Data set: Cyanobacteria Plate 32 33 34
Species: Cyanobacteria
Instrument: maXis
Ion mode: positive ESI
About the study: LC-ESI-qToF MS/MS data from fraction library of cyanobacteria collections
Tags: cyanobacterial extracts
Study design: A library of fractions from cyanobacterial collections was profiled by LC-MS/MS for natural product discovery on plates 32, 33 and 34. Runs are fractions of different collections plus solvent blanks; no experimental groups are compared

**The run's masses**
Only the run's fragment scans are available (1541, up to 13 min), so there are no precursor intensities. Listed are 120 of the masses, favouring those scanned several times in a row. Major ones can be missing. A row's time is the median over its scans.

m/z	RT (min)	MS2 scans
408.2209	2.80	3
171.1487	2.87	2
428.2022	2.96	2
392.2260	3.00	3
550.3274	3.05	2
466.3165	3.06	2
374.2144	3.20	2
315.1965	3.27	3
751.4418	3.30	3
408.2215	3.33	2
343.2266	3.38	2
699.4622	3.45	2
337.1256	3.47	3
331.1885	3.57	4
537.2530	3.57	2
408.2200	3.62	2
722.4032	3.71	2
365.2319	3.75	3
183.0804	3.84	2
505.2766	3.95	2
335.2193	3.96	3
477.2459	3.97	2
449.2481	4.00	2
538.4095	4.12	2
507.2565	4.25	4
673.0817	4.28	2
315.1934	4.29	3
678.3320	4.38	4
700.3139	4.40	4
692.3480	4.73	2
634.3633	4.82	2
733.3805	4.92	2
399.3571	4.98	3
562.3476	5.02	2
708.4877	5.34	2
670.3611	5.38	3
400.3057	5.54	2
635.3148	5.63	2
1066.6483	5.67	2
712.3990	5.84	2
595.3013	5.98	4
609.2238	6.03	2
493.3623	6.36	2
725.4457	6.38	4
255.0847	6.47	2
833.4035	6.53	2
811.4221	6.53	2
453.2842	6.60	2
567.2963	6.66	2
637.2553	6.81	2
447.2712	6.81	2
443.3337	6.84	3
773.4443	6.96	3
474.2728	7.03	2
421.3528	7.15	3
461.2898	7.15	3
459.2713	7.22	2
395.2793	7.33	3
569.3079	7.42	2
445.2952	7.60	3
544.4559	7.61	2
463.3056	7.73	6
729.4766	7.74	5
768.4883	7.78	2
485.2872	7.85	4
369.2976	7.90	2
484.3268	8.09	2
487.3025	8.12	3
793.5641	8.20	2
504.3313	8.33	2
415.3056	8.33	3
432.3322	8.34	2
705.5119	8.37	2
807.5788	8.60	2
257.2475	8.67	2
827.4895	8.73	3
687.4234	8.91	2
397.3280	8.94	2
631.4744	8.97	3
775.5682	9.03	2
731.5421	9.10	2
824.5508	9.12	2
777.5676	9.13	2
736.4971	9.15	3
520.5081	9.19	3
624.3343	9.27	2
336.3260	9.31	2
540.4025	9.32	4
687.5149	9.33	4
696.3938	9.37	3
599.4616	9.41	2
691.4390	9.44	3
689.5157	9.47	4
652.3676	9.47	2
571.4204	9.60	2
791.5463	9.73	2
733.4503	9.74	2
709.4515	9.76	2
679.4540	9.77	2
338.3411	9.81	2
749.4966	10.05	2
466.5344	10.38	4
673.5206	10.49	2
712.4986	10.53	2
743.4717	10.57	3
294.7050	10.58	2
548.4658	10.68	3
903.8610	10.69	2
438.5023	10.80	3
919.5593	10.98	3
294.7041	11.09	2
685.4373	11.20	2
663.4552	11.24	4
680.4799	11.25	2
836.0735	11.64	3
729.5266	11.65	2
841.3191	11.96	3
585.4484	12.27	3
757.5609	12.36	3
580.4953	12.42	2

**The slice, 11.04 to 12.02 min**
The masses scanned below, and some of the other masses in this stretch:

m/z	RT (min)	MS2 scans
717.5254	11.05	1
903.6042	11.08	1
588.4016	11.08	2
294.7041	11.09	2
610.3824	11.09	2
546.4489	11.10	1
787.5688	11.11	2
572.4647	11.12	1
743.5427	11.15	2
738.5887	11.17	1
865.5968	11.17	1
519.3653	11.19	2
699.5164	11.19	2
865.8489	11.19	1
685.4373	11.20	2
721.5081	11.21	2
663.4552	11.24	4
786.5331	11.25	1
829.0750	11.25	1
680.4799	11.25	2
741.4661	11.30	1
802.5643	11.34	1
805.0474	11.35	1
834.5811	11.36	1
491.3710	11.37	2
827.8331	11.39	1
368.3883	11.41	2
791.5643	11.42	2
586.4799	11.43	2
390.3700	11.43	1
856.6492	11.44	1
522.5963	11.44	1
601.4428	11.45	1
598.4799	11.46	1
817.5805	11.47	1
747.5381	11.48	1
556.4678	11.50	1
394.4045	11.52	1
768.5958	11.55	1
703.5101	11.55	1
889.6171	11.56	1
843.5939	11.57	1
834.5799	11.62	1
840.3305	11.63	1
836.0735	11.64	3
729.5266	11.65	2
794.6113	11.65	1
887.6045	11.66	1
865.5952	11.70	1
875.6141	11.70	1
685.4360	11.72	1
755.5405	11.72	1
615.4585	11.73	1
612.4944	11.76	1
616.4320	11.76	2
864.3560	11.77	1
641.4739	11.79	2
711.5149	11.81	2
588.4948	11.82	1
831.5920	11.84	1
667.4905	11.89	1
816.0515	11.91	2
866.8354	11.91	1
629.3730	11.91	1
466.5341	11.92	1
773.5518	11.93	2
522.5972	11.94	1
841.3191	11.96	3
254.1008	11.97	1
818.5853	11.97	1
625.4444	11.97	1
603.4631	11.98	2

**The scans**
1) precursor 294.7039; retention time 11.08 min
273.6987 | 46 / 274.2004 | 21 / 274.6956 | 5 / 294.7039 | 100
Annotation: Likely inorganic or metal-containing ion.

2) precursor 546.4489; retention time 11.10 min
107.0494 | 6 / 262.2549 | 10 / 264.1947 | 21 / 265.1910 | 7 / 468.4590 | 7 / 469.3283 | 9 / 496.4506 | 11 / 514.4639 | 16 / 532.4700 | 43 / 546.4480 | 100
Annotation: Best ion formula, uncertain: C32H61NNaO4+. This ion alone may not settle the call.

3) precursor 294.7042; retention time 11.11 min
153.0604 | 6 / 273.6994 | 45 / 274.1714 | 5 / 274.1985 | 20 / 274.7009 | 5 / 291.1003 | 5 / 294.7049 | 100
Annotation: Likely inorganic or metal-containing ion. A better scan would help confirm this.

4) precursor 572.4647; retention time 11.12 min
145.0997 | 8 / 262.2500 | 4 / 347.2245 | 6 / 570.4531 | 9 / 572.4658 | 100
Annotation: Best ion formula, uncertain: C34H63NNaO4+. This ion alone may not settle the call.

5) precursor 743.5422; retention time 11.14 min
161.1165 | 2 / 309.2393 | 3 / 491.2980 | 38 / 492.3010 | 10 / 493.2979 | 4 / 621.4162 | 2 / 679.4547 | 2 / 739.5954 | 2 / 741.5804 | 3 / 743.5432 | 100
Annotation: Best ion formula, uncertain: C43H76NaO8+. This ion alone may not settle the call.

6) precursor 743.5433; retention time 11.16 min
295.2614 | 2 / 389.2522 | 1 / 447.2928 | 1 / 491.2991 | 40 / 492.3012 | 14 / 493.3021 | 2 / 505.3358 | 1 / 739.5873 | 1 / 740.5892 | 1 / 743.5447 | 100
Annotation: Best ion formula, uncertain: C43H76NaO8+. This ion alone may not settle the call.

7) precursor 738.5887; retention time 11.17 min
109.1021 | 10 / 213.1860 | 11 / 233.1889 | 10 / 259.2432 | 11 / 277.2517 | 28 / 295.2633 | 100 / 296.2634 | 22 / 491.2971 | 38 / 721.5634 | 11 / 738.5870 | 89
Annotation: Composition C43H80NO8+; not identified further. Class: Sphingolipids. A better scan would help confirm this.

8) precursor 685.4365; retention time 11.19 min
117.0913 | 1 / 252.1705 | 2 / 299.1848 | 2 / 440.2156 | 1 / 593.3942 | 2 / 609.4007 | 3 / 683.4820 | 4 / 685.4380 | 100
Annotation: Best ion formula, uncertain: C42H63NaO4P+. This ion alone may not settle the call.

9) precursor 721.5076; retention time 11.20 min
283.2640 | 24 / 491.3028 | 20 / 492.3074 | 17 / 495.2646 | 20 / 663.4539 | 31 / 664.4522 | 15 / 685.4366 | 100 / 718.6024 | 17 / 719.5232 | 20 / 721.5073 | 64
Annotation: Best ion formula, uncertain: C44H70N2O4P+. This ion alone may not settle the call.

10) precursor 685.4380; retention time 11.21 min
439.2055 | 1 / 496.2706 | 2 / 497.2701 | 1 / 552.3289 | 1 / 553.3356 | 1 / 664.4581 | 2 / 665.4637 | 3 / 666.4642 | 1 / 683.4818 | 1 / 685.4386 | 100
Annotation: Best ion formula, uncertain: C42H63NaO4P+.

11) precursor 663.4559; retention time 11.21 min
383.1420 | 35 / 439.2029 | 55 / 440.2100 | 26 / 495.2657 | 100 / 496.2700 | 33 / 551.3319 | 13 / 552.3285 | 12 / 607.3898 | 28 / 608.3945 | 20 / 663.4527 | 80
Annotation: Putatively Tris(2,4-di-tert-butylphenyl)phosphate (C42H63O4P, [M+H]+): CC(C)(C)c1ccc(OP(=O)(Oc2ccc(C(C)(C)C)cc2C(C)(C)C)Oc2ccc(C(C)(C)C)cc2C(C)(C)C)c(C(C)(C)C)c1. Class: Organic acids and derivatives > Organic phosphoric acids and derivatives.

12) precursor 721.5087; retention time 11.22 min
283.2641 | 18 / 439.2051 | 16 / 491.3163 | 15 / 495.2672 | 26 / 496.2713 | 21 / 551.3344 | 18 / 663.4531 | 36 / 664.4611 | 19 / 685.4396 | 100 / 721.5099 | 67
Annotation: Best ion formula, uncertain: C44H70N2O4P+. This ion alone may not settle the call.

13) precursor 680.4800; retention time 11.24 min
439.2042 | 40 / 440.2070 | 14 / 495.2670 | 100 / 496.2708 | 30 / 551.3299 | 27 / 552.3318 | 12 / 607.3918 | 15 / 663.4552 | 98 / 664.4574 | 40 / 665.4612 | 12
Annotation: Comes out with scan 11, and the two masses fit one molecule, C42H63O4P, as [M+H]+ there and [M+NH4]+ here. Likely Tris(2,4-di-tert-butylphenyl)phosphate, CC(C)(C)c1ccc(OP(=O)(Oc2ccc(C(C)(C)C)cc2C(C)(C)C)Oc2ccc(C(C)(C)C)cc2C(C)(C)C)c(C(C)(C)C)c1 (C42H63O4P, [M+NH4]+). Class: Organic phosphoric acids and derivatives.
Ranked candidates for C42H63O4P [M+NH4]+:
0.79 Tris(2,4-di-tert-butylphenyl)phosphate, CC(C)(C)c1ccc(OP(=O)(Oc2ccc(C(C)(C)C)cc2C(C)(C)C)Oc2ccc(C(C)(C)C)cc2C(C)(C)C)c(C(C)(C)C)c1
0.21 other

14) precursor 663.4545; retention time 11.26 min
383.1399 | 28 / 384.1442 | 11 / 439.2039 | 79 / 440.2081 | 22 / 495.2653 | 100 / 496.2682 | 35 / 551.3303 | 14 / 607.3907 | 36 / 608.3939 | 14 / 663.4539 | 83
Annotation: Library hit: Tris(2,4-di-tert-butylphenyl)phosphate; C42H63O4P; [M+H]+; c1(C(C)(C)C)cc(C(C)(C)C)ccc1OP(=O)(Oc1ccc(C(C)(C)C)cc1C(C)(C)C)Oc1ccc(C(C)(C)C)cc1C(C)(C)C. Isomers are not excluded. Class: Organic phosphoric acids and derivatives.

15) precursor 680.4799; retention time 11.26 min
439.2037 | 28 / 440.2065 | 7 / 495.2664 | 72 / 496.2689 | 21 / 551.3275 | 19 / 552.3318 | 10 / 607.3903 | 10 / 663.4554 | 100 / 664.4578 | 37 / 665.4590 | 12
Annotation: Appears at about the same time as scan 11, and the two masses fit one molecule, C42H63O4P, as [M+H]+ there and [M+NH4]+ here. Likely Tris(2,4-di-tert-butylphenyl)phosphate, CC(C)(C)c1ccc(OP(=O)(Oc2ccc(C(C)(C)C)cc2C(C)(C)C)Oc2ccc(C(C)(C)C)cc2C(C)(C)C)c(C(C)(C)C)c1 (C42H63O4P, [M+NH4]+). Class: Organic phosphoric acids and derivatives.
Ranked candidates for C42H63O4P [M+NH4]+:
0.78 Tris(2,4-di-tert-butylphenyl)phosphate, CC(C)(C)c1ccc(OP(=O)(Oc2ccc(C(C)(C)C)cc2C(C)(C)C)Oc2ccc(C(C)(C)C)cc2C(C)(C)C)c(C(C)(C)C)c1
0.22 other

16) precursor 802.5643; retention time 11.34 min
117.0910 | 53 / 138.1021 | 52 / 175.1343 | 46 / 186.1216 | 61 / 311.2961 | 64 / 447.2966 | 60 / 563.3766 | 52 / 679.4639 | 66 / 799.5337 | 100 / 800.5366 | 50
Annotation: Low-mass fragments fit 138.1021 C7H12N3+.

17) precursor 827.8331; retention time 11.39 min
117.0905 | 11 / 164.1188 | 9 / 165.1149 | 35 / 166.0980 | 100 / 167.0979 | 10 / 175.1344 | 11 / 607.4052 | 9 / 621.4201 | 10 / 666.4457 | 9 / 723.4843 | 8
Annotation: Unassigned.

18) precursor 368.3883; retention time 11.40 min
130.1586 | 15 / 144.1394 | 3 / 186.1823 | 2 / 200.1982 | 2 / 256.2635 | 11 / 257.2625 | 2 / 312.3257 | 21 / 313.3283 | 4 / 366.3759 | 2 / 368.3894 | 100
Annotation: C24H50NO+; most likely C24H49NO as [M+H]+. No structure assigned. Class: Fatty Acyls.
Ranked candidates for C24H49NO [M+H]+:
0.29 N,N-dibutylhexadecanamide, CCCCCCCCCCCCCCCC(=O)N(CCCC)CCCC
0.10 CCCCCCCCCCCCCCCC(=O)N(CC(C)C)CC(C)C (in silico)
0.61 other

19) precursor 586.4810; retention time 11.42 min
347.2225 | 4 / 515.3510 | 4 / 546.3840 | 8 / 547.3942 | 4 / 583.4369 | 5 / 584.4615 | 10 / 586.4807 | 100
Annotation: Composition C35H65NNaO4+; not identified further. This ion alone may not settle the call.

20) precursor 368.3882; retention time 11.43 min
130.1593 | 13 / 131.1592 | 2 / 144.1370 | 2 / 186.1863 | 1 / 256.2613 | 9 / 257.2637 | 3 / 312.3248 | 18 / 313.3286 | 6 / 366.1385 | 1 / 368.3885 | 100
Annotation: Composition C24H50NO+; not identified further. A better scan would help confirm this.

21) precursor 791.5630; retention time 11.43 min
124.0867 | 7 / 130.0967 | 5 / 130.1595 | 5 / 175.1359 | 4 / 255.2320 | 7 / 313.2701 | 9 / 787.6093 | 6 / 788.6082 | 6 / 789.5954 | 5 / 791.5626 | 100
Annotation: Low-mass fragments fit 130.1595 C8H20N+, 130.0967 C5H12N3O+.

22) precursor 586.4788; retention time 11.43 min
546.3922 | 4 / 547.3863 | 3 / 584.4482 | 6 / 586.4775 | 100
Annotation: Composition C35H65NNaO4+; not identified further. This ion alone may not settle the call.

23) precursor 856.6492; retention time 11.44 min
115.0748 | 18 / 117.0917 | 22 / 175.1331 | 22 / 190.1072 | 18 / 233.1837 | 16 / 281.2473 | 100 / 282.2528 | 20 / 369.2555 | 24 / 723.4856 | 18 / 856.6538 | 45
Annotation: Low-mass fragments fit 117.0917 C6H13O2+.

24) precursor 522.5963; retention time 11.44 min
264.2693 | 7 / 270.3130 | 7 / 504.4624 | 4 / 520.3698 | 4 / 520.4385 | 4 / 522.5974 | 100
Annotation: Best ion formula, uncertain: C36H76N+.

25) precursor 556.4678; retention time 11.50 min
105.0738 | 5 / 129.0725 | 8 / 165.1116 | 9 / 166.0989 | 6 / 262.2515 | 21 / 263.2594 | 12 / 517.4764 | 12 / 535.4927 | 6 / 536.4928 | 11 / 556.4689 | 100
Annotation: Best ion formula, uncertain: C34H63NNaO3+. This ion alone may not settle the call.

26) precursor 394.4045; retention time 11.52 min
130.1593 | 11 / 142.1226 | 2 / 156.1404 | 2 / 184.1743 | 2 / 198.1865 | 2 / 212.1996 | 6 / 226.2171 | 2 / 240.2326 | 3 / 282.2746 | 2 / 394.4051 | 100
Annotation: C26H52NO+; most likely C26H51NO as [M+H]+. No structure assigned. Class: Fatty Acyls.
Ranked candidates for C26H51NO [M+H]+:
0.47 N-octyloctadec-9-enamide, CCCCCCCCC=CCCCCCCCC(=O)NCCCCCCCC
0.14 N,N-dibutyloctadec-9-enamide, CCCCCCCCC=CCCCCCCCC(=O)N(CCCC)CCCC
0.39 other

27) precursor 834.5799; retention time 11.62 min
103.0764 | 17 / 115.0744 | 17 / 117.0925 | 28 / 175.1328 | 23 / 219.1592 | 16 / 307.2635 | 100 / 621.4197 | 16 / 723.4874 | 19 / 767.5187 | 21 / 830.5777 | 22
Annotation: Low-mass fragments fit 103.0764 C5H11O2+.

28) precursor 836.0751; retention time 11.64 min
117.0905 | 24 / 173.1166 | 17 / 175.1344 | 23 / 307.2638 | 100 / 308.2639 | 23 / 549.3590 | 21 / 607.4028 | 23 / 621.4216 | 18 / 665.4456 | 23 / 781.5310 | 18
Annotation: Not annotated.

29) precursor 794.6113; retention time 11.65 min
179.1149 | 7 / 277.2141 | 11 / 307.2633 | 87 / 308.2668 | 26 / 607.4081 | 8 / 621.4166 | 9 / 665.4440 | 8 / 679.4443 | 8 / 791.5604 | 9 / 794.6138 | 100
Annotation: No confident match or formula.

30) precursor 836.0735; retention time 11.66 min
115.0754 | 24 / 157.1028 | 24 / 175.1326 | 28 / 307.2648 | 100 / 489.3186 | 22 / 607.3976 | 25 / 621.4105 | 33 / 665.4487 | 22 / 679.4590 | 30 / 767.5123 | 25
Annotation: Unassigned.

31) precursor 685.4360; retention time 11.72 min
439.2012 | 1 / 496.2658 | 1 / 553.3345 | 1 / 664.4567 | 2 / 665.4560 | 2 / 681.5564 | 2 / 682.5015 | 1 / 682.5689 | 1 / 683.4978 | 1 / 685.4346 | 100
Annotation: Best ion formula, uncertain: C42H63NaO4P+. This ion alone may not settle the call.

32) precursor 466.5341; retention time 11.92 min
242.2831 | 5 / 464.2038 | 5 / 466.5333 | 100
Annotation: Best ion formula, uncertain: C32H68N+.

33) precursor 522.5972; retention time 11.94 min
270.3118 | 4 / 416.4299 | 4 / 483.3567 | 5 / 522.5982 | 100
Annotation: Composition C36H76N+; not identified further.

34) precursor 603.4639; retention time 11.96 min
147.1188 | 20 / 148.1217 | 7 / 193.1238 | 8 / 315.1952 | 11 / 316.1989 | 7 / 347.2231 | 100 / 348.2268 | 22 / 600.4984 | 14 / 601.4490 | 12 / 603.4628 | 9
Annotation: C37H63O6+; most likely C37H62O6 as [M+H]+. No structure assigned. A better scan would help confirm this.
Ranked candidates for C37H62O6 [M+H]+:
0.11 CCCCCCCCCCCCCCCC(=O)OC(C)C=C(C)C(CCC(C)=CCc1oc(OC)c(C)c(=O)c1C)OC (in silico)
0.89 other

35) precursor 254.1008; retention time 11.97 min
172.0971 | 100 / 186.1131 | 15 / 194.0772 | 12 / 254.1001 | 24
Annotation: Best ion formula, uncertain: C10H17NNaO5+. A better scan would help confirm this.
Ranked candidates for C10H17NO5 [M+Na]+:
0.25 2-[acetyl(2-acetyloxyethyl)amino]ethyl acetate, CC(=O)OCCN(CCOC(C)=O)C(C)=O
0.05 CC(=O)OC1CN2CCC(O)C2C(O)C1O
0.03 (2-acetamido-3-acetyloxy-2-methylpropyl) acetate, CC(=O)NC(C)(COC(C)=O)COC(C)=O
0.67 other

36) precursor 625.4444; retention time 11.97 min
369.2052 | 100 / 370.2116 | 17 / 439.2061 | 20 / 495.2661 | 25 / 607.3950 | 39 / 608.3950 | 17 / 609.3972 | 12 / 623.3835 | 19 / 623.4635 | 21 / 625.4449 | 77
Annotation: Comes out with scan 34, and together they fit one molecule, C37H62O6, as [M+H]+ there and [M+Na]+ here. That would make the ion C37H62NaO6+.

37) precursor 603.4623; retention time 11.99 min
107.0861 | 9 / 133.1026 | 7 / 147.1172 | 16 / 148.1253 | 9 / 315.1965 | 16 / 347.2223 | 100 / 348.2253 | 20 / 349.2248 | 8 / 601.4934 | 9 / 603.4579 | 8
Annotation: C37H63O6+; most likely C37H62O6 as [M+H]+. No structure assigned. A better scan would help confirm this.
Ranked candidates for C37H62O6 [M+H]+:
0.11 CCCCCCCCCCCCCCCC(=O)OC(C)C=C(C)C(CCC(C)=CCc1oc(OC)c(C)c(=O)c1C)OC (in silico)
0.89 other

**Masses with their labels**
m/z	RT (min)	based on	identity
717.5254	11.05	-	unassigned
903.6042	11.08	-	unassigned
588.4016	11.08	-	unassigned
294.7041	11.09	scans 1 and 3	probably an inorganic or metal-containing ion
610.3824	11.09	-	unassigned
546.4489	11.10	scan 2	tentatively C32H61NNaO4+
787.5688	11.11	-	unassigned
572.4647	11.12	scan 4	tentatively C34H63NNaO4+
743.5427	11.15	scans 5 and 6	tentatively C43H76NaO8+
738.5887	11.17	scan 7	probably C43H80NO8+
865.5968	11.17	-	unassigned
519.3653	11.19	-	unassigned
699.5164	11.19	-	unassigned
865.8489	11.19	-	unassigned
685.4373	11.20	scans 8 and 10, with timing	probably [M+Na]+ of the molecule that gives 663.4552 (putatively Tris(2,4-di-tert-butylphenyl)phosphate), usually a lab contaminant
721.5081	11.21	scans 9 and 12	tentatively C44H70N2O4P+
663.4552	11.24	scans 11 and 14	putatively Tris(2,4-di-tert-butylphenyl)phosphate, C42H63O4P [M+H]+, usually a lab contaminant
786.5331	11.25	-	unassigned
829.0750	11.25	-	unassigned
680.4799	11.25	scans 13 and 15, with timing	probably [M+NH4]+ of the molecule that gives 663.4552 (putatively Tris(2,4-di-tert-butylphenyl)phosphate), usually a lab contaminant
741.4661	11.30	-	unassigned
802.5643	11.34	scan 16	unassigned
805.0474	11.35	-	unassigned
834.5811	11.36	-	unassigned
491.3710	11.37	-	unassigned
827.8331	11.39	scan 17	unassigned
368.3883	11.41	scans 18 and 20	probably C24H49NO [M+H]+
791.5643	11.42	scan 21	unassigned
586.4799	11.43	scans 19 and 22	probably C35H65NNaO4+
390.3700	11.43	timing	probably [M+Na]+ of the molecule that gives 368.3883 (C24H49NO)
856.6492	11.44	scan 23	unassigned
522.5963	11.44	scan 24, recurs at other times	tentatively C36H76N+ (perhaps background, or a peak's tail)
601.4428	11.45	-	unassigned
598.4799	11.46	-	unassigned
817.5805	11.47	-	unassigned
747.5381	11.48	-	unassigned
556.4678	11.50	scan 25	tentatively C34H63NNaO3+
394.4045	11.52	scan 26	probably C26H51NO [M+H]+
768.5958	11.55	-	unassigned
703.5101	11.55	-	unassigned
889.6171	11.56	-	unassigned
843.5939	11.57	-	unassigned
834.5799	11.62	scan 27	unassigned
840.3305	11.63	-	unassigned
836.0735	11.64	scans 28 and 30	unassigned
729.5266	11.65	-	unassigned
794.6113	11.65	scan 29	unassigned
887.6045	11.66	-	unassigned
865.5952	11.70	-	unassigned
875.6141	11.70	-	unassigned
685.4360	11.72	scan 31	tentatively C42H63NaO4P+
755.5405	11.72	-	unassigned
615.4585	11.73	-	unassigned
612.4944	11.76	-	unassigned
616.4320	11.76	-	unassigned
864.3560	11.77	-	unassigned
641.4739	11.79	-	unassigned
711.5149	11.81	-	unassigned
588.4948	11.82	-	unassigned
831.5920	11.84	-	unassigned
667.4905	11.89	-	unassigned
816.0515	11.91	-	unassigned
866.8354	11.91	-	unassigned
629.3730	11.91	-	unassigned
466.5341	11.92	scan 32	tentatively C32H68N+
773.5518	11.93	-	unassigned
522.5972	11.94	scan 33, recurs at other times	probably C36H76N+ (perhaps background, or a peak's tail)
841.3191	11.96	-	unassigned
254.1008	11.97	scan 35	tentatively C10H17NNaO5+
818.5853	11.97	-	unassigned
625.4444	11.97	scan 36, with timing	probably [M+Na]+ of the molecule that gives 603.4631 (C37H62O6)
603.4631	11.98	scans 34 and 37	probably C37H62O6 [M+H]+

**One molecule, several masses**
- At 11.24 min, 3 masses probably come from one molecule, putatively Tris(2,4-di-tert-butylphenyl)phosphate (C42H63O4P), usually a lab contaminant: 663.4552 [M+H]+, 685.4373 [M+Na]+ and 680.4799 [M+NH4]+.
- At 11.41 min, 2 masses probably come from one molecule, C24H49NO: 368.3883 [M+H]+ and 390.3700 [M+Na]+.
- At 11.98 min, 2 masses probably come from one molecule, C37H62O6: 603.4631 [M+H]+ and 625.4444 [M+Na]+.